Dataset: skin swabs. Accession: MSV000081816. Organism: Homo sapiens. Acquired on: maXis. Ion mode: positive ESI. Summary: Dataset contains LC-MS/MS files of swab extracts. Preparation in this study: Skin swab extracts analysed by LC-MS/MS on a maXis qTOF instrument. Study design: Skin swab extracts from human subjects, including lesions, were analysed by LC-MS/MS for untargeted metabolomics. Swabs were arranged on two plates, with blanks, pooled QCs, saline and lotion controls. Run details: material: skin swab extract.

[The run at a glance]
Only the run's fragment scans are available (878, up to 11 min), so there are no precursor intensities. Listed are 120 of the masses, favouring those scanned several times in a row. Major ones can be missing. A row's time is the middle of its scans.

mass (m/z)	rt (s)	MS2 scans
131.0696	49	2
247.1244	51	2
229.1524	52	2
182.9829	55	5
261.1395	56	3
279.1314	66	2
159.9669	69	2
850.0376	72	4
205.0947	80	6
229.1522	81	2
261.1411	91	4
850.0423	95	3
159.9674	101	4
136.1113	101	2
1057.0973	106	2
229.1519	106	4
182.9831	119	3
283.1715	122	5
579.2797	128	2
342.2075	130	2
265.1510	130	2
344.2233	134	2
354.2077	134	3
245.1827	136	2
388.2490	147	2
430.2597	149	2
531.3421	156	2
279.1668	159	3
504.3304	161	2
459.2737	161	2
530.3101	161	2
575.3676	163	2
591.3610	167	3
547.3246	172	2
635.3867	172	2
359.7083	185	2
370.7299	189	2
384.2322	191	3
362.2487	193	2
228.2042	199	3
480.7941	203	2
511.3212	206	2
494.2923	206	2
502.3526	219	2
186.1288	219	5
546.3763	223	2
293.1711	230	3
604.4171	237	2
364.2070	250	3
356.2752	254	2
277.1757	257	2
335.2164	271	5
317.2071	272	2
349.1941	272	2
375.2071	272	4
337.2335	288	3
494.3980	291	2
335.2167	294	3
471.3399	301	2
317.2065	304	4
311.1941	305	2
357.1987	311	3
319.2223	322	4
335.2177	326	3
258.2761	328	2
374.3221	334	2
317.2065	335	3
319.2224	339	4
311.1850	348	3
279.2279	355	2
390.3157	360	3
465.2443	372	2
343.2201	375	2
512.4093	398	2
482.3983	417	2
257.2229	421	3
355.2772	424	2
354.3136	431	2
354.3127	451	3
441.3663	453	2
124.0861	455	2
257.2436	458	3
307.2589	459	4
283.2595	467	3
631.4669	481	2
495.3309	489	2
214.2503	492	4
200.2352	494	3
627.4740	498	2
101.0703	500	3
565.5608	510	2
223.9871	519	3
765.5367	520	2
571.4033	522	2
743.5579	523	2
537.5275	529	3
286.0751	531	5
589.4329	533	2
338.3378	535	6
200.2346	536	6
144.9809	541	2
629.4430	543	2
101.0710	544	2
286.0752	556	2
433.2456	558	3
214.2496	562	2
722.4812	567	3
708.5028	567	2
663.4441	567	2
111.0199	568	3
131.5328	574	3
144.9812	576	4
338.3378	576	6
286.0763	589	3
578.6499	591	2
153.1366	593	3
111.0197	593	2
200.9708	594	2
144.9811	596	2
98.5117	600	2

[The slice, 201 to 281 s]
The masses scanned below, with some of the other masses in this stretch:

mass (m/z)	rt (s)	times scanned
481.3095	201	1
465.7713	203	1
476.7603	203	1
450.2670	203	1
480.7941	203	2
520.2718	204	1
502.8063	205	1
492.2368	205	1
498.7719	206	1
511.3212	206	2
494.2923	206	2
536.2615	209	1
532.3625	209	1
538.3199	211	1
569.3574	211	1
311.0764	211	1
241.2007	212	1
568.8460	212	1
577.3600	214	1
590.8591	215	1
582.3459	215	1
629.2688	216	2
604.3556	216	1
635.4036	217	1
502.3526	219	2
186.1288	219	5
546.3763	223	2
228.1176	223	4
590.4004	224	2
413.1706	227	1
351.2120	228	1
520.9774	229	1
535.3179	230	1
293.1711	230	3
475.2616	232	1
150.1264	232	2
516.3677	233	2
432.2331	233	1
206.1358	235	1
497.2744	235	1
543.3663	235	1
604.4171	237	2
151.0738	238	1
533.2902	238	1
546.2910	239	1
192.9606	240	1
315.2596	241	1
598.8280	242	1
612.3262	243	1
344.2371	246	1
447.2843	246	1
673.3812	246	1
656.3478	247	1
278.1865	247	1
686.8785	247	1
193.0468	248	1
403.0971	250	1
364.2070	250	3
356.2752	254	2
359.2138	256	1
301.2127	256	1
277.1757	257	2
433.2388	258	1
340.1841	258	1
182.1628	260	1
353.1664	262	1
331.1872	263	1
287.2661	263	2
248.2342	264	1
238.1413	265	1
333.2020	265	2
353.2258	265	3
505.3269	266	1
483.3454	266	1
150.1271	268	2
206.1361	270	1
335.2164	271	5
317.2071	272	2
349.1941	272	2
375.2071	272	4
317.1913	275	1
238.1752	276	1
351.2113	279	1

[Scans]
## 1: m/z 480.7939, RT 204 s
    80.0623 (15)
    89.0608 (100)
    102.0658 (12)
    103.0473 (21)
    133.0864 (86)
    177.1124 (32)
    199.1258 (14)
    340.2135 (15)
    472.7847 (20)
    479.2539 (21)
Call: By mass alone: 89.0608 C4H9O2+.

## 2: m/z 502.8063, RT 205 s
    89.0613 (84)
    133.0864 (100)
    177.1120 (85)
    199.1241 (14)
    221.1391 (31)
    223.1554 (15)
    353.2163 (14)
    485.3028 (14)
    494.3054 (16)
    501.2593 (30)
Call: By mass alone: 89.0613 C4H9O2+.

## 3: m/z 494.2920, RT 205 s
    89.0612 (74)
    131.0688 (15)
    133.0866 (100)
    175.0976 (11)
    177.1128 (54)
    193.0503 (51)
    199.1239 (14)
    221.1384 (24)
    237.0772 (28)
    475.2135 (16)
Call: By mass alone: 89.0612 C4H9O2+.

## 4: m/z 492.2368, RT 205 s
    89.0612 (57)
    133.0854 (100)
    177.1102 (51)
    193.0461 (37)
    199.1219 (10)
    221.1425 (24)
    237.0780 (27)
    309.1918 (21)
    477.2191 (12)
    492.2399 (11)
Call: By mass alone: 89.0612 C4H9O2+.

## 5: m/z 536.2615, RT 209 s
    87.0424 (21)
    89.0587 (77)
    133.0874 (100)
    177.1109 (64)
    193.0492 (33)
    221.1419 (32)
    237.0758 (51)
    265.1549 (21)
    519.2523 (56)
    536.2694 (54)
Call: By mass alone: 89.0587 C4H9O2+, 87.0424 C4H7O2+.

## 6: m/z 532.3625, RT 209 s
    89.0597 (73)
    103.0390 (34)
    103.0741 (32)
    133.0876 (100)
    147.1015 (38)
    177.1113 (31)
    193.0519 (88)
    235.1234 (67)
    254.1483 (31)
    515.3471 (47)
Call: Tentative composition C24H54NO11+. A better scan would help confirm this.
Assigned peaks: 89.0597: C4H9O2+; 103.0390: C4H7O3+; 103.0741: C5H11O2+; 147.1015: C7H15O3+; 177.1113: C8H17O4+; 515.3471: C24H51O11+ loss of NH3

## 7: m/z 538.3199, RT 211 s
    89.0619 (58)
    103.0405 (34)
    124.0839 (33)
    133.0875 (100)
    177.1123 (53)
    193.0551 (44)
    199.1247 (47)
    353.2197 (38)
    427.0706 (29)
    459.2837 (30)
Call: Unassigned.

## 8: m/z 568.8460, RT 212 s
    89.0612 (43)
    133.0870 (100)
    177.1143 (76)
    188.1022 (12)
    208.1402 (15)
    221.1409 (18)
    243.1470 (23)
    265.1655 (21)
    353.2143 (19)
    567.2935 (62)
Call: By mass alone: 89.0612 C4H9O2+.

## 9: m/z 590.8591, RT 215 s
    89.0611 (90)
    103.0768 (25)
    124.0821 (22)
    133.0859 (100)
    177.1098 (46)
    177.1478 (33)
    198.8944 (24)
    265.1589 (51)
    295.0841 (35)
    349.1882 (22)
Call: By mass alone: 103.0768 C5H11O2+, 89.0611 C4H9O2+.

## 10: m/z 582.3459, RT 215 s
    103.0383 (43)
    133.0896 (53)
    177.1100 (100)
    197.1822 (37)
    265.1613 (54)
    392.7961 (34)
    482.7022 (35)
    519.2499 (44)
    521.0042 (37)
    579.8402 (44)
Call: By mass alone: 103.0383 C4H7O3+.

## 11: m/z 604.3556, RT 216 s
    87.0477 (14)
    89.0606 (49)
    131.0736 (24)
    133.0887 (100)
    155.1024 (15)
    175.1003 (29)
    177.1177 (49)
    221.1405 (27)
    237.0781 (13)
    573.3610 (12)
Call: By mass alone: 89.0606 C4H9O2+.

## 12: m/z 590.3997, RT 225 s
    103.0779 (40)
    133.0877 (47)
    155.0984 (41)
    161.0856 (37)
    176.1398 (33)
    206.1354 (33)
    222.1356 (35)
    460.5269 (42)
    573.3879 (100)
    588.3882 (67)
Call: Not annotated.

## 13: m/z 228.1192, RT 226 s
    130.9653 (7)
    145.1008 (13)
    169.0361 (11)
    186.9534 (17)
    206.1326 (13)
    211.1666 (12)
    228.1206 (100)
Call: Tentative composition C9H19NNaO4+. This ion alone may not settle the call.

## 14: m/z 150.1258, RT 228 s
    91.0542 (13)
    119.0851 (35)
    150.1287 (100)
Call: Composition C10H16N+; not identified further. Likely class: Benzene and substituted derivatives.
Assigned peaks: 91.0542: C7H7+ loss of C3H9N; 119.0851: C9H11+ loss of CH5N; 150.1287: C10H16N+ precursor

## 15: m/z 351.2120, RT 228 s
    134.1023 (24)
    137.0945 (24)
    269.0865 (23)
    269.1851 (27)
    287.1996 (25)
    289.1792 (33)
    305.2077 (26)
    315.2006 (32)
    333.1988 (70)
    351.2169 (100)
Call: Tentative composition C20H31O5+. A better scan would help confirm this.

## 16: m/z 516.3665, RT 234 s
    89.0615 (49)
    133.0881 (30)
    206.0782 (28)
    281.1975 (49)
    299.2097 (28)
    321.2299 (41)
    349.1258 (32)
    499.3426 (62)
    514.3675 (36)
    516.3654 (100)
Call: Precursor loses NH3 to 499.3426. By mass alone: 89.0615 C4H9O2+. Tentative formulas, best first: C26H50N3O7+, score 0.11.

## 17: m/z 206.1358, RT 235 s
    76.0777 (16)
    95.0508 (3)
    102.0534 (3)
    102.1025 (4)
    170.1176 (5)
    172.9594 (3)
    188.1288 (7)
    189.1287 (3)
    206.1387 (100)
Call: Likely Dexpanthenol, CC(C)(CO)C(O)C(=O)NCCCO (C9H19NO4, [M+H]+).

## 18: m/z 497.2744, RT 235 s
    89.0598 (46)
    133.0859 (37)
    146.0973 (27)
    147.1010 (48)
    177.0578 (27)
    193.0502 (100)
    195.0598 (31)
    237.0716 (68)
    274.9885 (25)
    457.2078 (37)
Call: By mass alone: 89.0598 C4H9O2+.

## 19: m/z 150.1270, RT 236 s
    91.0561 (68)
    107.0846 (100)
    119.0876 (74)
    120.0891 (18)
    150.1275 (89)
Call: Composition C10H16N+; not identified further. A better scan would help confirm this.

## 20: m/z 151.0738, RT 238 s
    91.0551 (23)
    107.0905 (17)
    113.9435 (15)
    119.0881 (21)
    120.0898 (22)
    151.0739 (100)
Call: Tentative composition C9H11O2+.

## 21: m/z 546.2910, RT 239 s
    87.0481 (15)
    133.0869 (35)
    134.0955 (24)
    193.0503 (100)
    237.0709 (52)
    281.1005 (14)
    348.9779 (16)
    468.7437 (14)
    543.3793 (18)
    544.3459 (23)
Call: Tentative formulas, best first: C26H44NO11+, score 0.15.

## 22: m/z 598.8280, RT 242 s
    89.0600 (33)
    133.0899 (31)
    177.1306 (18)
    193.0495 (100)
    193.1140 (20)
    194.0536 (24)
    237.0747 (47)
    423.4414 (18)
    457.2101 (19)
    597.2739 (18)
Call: By mass alone: 89.0600 C4H9O2+.

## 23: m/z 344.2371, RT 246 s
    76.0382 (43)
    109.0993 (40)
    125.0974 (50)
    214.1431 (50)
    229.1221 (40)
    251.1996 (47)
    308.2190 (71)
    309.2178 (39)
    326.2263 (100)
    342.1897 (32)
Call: Precursor loses H2O to 326.2263. By mass alone: 76.0382 C2H6NO2+.

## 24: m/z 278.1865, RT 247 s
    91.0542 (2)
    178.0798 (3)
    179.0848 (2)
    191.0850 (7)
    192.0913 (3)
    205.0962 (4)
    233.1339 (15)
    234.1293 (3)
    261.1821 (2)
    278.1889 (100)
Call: Composition C20H24N+; not identified further. Likely class: Dibenzocycloheptenes. A better scan would help confirm this.
Assigned peaks: 91.0542: C7H7+; 179.0848: C14H11+ loss of C6H13N; 191.0850: C15H11+ loss of C5H13N; 233.1339: C18H17+ loss of C2H7N; 234.1293: C17H16N+ loss of C3H8; 278.1889: C20H24N+ precursor

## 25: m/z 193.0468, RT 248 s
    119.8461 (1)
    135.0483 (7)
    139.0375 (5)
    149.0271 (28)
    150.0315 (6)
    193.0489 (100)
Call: Tentative composition C8H10NaO4+.

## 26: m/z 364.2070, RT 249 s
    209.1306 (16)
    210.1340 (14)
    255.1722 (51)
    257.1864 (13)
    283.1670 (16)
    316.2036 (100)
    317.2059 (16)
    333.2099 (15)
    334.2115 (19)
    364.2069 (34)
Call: Tentative composition C20H30NO5+. A better scan would help confirm this.

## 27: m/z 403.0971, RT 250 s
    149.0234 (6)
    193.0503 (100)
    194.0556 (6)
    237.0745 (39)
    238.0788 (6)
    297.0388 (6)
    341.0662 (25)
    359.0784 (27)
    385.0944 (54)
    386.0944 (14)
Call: [M+H]+ of C20H18O9; best candidate, uncertain: O=C(O)c1ccc(C(=O)OCCOC(=O)c2ccc(C(=O)OCCO)cc2)cc1. Likely class: Benzene and substituted derivatives.
Assigned peaks: 149.0234: C8H5O3+; 193.0503: C10H9O4+; 237.0745: C12H13O5+; 297.0388: C16H9O6+; 341.0662: C18H13O7+ loss of C2H6O2; 359.0784: C18H15O8+ loss of C2H4O; 385.0944: C20H17O8+ loss of H2O
Ranked candidates for C20H18O9 [M+H]+: O=C(O)c1ccc(C(=O)OCCOC(=O)c2ccc(C(=O)OCCO)cc2)cc1 (0.56); O=C(O)c1ccc(C(=O)OCCOCCOC(=O)c2ccc(C(=O)O)cc2)cc1 (0.03); other (0.41)

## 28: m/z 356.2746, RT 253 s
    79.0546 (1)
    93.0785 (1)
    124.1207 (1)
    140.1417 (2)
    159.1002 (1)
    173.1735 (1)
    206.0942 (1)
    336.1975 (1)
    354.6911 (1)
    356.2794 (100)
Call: Tentative composition C20H38NO4+. A better scan would help confirm this.

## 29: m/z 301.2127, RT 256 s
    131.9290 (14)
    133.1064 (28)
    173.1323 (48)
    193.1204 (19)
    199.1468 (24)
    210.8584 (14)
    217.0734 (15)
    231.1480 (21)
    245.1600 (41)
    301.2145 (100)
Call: Tentative composition C20H29O2+. A better scan would help confirm this.

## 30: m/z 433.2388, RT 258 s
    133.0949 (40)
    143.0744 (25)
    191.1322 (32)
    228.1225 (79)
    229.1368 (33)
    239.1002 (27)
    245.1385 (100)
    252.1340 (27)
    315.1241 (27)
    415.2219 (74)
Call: Tentative composition C21H37O9+. A better scan would help confirm this. Some main peaks are unassigned, so the spectrum may be mixed.

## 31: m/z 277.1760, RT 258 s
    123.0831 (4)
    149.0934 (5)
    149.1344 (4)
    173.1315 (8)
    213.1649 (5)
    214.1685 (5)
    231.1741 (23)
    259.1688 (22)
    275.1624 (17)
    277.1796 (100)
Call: C17H25O3+; most likely C17H24O3 as [M+H]+. No structure assigned. A better scan would help confirm this.
Assigned peaks: 173.1315: C13H17+; 213.1649: C16H21+ loss of CH2O2 + H2O; 231.1741: C16H23O+ loss of CH2O2; 259.1688: C17H23O2+ loss of H2O; 277.1796: C17H25O3+ precursor
Ranked candidates for C17H24O3 [M+H]+: 13-Keto-8(14)-Podocarpen-18-oic acid, CC1(C(=O)O)CCCC2(C)C3CCC(=O)C=C3CCC12 (0.14); other (0.86)

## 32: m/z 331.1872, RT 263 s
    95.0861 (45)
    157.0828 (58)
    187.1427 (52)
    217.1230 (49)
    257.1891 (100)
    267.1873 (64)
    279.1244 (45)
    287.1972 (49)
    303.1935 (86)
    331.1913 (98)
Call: Tentative composition C20H27O4+. A better scan would help confirm this.

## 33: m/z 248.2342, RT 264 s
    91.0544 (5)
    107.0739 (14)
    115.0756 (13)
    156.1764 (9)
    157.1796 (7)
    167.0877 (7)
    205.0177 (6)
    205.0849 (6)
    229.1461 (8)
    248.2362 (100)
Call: Tentative composition C17H30N+. A better scan would help confirm this.

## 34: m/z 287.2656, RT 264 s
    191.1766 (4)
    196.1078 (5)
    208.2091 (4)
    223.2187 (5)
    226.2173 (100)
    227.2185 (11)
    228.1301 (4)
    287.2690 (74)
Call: Tentative composition C16H35N2O2+. A better scan would help confirm this.
Assigned peaks: 191.1766: C9H23N2O2+ loss of C7H12; 223.2187: C14H27N2+; 226.2173: C14H28NO+ loss of C2H7NO; 287.2690: C16H35N2O2+ precursor

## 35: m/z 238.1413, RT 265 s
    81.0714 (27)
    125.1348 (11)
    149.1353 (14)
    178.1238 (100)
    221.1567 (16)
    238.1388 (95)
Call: By mass alone: 81.0714 C6H9+. Tentative formulas, best first: C13H20NO3+, score 0.20.

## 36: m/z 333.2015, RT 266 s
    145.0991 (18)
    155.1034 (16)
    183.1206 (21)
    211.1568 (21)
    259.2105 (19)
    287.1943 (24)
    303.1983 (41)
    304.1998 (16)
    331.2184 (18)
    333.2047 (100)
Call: Tentative composition C20H29O4+. A better scan would help confirm this.

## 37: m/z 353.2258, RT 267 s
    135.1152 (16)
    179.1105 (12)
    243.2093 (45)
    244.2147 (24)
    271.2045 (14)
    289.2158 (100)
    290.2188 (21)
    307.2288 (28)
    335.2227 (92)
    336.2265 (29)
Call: Tentative composition C20H31O5+. What was isolated is the M+2 isotope of that ion.

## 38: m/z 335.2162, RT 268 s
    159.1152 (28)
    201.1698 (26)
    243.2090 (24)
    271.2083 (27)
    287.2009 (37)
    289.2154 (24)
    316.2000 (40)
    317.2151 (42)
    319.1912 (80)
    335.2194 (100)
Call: Tentative composition C20H29O4+. What was isolated is the M+2 isotope of that ion.

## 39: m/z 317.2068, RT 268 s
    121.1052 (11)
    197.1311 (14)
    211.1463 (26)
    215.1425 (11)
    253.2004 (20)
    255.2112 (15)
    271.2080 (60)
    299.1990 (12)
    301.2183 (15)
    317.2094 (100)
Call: Tentative composition C20H29O3+. A better scan would help confirm this.
Assigned peaks: 197.1311: C15H17+; 211.1463: C16H19+; 215.1425: C15H19O+; 255.2112: C19H27+ loss of CH2O3; 271.2080: C19H27O+ loss of CH2O2; 299.1990: C20H27O2+ loss of H2O; 317.2094: C20H29O3+ precursor

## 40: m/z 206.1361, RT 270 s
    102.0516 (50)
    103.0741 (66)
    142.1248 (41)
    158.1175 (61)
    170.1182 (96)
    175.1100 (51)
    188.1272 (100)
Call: Tentatively Dexpanthenol, CC(C)(CO)C(O)C(=O)NCCCO or a related isomer (C9H19NO4, [M+H]+). A better scan would help confirm this.
Assigned peaks: 103.0741: C5H11O2+; 158.1175: C8H16NO2+ loss of CH4O2; 170.1182: C9H16NO2+ loss of 2 H2O; 188.1272: C9H18NO3+ loss of H2O
Ranked candidates for C9H19NO4 [M+H]+: Dexpanthenol, CC(C)(CO)C(O)C(=O)NCCCO (0.34); other (0.66)

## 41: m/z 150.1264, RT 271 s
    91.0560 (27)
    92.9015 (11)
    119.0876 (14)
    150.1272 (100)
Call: Tentative composition C10H16N+.

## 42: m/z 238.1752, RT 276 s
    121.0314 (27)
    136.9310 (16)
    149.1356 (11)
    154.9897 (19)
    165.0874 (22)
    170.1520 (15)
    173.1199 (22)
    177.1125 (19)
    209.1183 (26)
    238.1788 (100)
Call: Tentative composition C12H25NNaO2+. This ion alone may not settle the call.

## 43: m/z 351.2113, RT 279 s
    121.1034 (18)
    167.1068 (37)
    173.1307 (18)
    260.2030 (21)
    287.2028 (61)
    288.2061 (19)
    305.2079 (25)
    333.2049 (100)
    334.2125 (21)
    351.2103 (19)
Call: Tentative composition C20H29O5+. What was isolated is the M+2 isotope of that ion.

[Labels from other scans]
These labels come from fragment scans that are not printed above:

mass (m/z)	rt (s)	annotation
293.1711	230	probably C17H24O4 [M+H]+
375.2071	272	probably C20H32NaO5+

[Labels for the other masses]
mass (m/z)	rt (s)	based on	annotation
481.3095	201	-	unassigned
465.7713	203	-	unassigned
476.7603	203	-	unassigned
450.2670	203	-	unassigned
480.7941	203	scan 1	unassigned
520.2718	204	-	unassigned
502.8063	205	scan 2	unassigned
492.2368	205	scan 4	unassigned
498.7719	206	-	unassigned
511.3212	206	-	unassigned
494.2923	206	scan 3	unassigned
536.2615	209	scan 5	unassigned
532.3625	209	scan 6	tentatively C24H54NO11+
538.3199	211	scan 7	unassigned
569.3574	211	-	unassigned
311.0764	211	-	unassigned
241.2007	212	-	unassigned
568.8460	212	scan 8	unassigned
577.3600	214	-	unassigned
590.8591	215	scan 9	unassigned
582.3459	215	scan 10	unassigned
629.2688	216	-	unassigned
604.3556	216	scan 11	unassigned
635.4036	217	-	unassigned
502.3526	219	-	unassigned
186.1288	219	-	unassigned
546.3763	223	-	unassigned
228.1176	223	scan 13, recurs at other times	tentatively C9H19NNaO4+ (perhaps background, or a peak's tail)
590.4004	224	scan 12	unassigned
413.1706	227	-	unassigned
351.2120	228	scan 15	tentatively C20H31O5+
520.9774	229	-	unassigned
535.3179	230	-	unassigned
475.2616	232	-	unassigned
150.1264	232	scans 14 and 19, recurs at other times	C10H16N+ (perhaps background, or a peak's tail)
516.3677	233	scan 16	unassigned
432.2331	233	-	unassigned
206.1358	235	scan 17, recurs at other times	likely Dexpanthenol, C9H19NO4 [M+H]+ (perhaps background, or a peak's tail)
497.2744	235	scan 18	unassigned
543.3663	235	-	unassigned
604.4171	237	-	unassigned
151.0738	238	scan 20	tentatively C9H11O2+
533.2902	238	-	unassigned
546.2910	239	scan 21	unassigned
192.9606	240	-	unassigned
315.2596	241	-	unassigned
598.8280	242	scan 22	unassigned
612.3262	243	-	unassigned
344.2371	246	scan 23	unassigned
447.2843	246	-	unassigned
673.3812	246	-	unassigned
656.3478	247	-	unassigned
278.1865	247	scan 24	probably C20H24N+
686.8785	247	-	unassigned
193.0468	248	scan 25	tentatively C8H10NaO4+
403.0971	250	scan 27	tentatively O=C(O)c1ccc(C(=O)OCCOC(=O)c2ccc(C(=O)OCCO)cc2)cc1, C20H18O9 [M+H]+, usually a lab contaminant
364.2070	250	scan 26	tentatively C20H30NO5+
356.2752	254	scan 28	tentatively C20H38NO4+
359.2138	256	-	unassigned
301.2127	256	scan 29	tentatively C20H29O2+
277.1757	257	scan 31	probably C17H24O3 [M+H]+
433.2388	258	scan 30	tentatively C21H37O9+ (the spectrum may be mixed)
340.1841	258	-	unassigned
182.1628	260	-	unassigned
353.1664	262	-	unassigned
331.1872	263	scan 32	tentatively C20H27O4+
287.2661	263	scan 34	tentatively C16H35N2O2+
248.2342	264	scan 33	tentatively C17H30N+
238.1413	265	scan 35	unassigned
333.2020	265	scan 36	tentatively C20H29O4+
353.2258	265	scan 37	perhaps an isotope peak of C20H31O5+
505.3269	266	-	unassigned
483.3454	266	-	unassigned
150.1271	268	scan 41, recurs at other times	tentatively C10H16N+ (perhaps background, or a peak's tail)
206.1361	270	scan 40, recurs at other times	tentatively Dexpanthenol or an isomer, C9H19NO4 [M+H]+ (perhaps background, or a peak's tail)
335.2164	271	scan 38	perhaps an isotope peak of C20H29O4+
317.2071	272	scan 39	tentatively C20H29O3+
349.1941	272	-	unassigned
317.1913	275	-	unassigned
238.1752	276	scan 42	tentatively C12H25NNaO2+
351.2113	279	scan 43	perhaps an isotope peak of C20H29O5+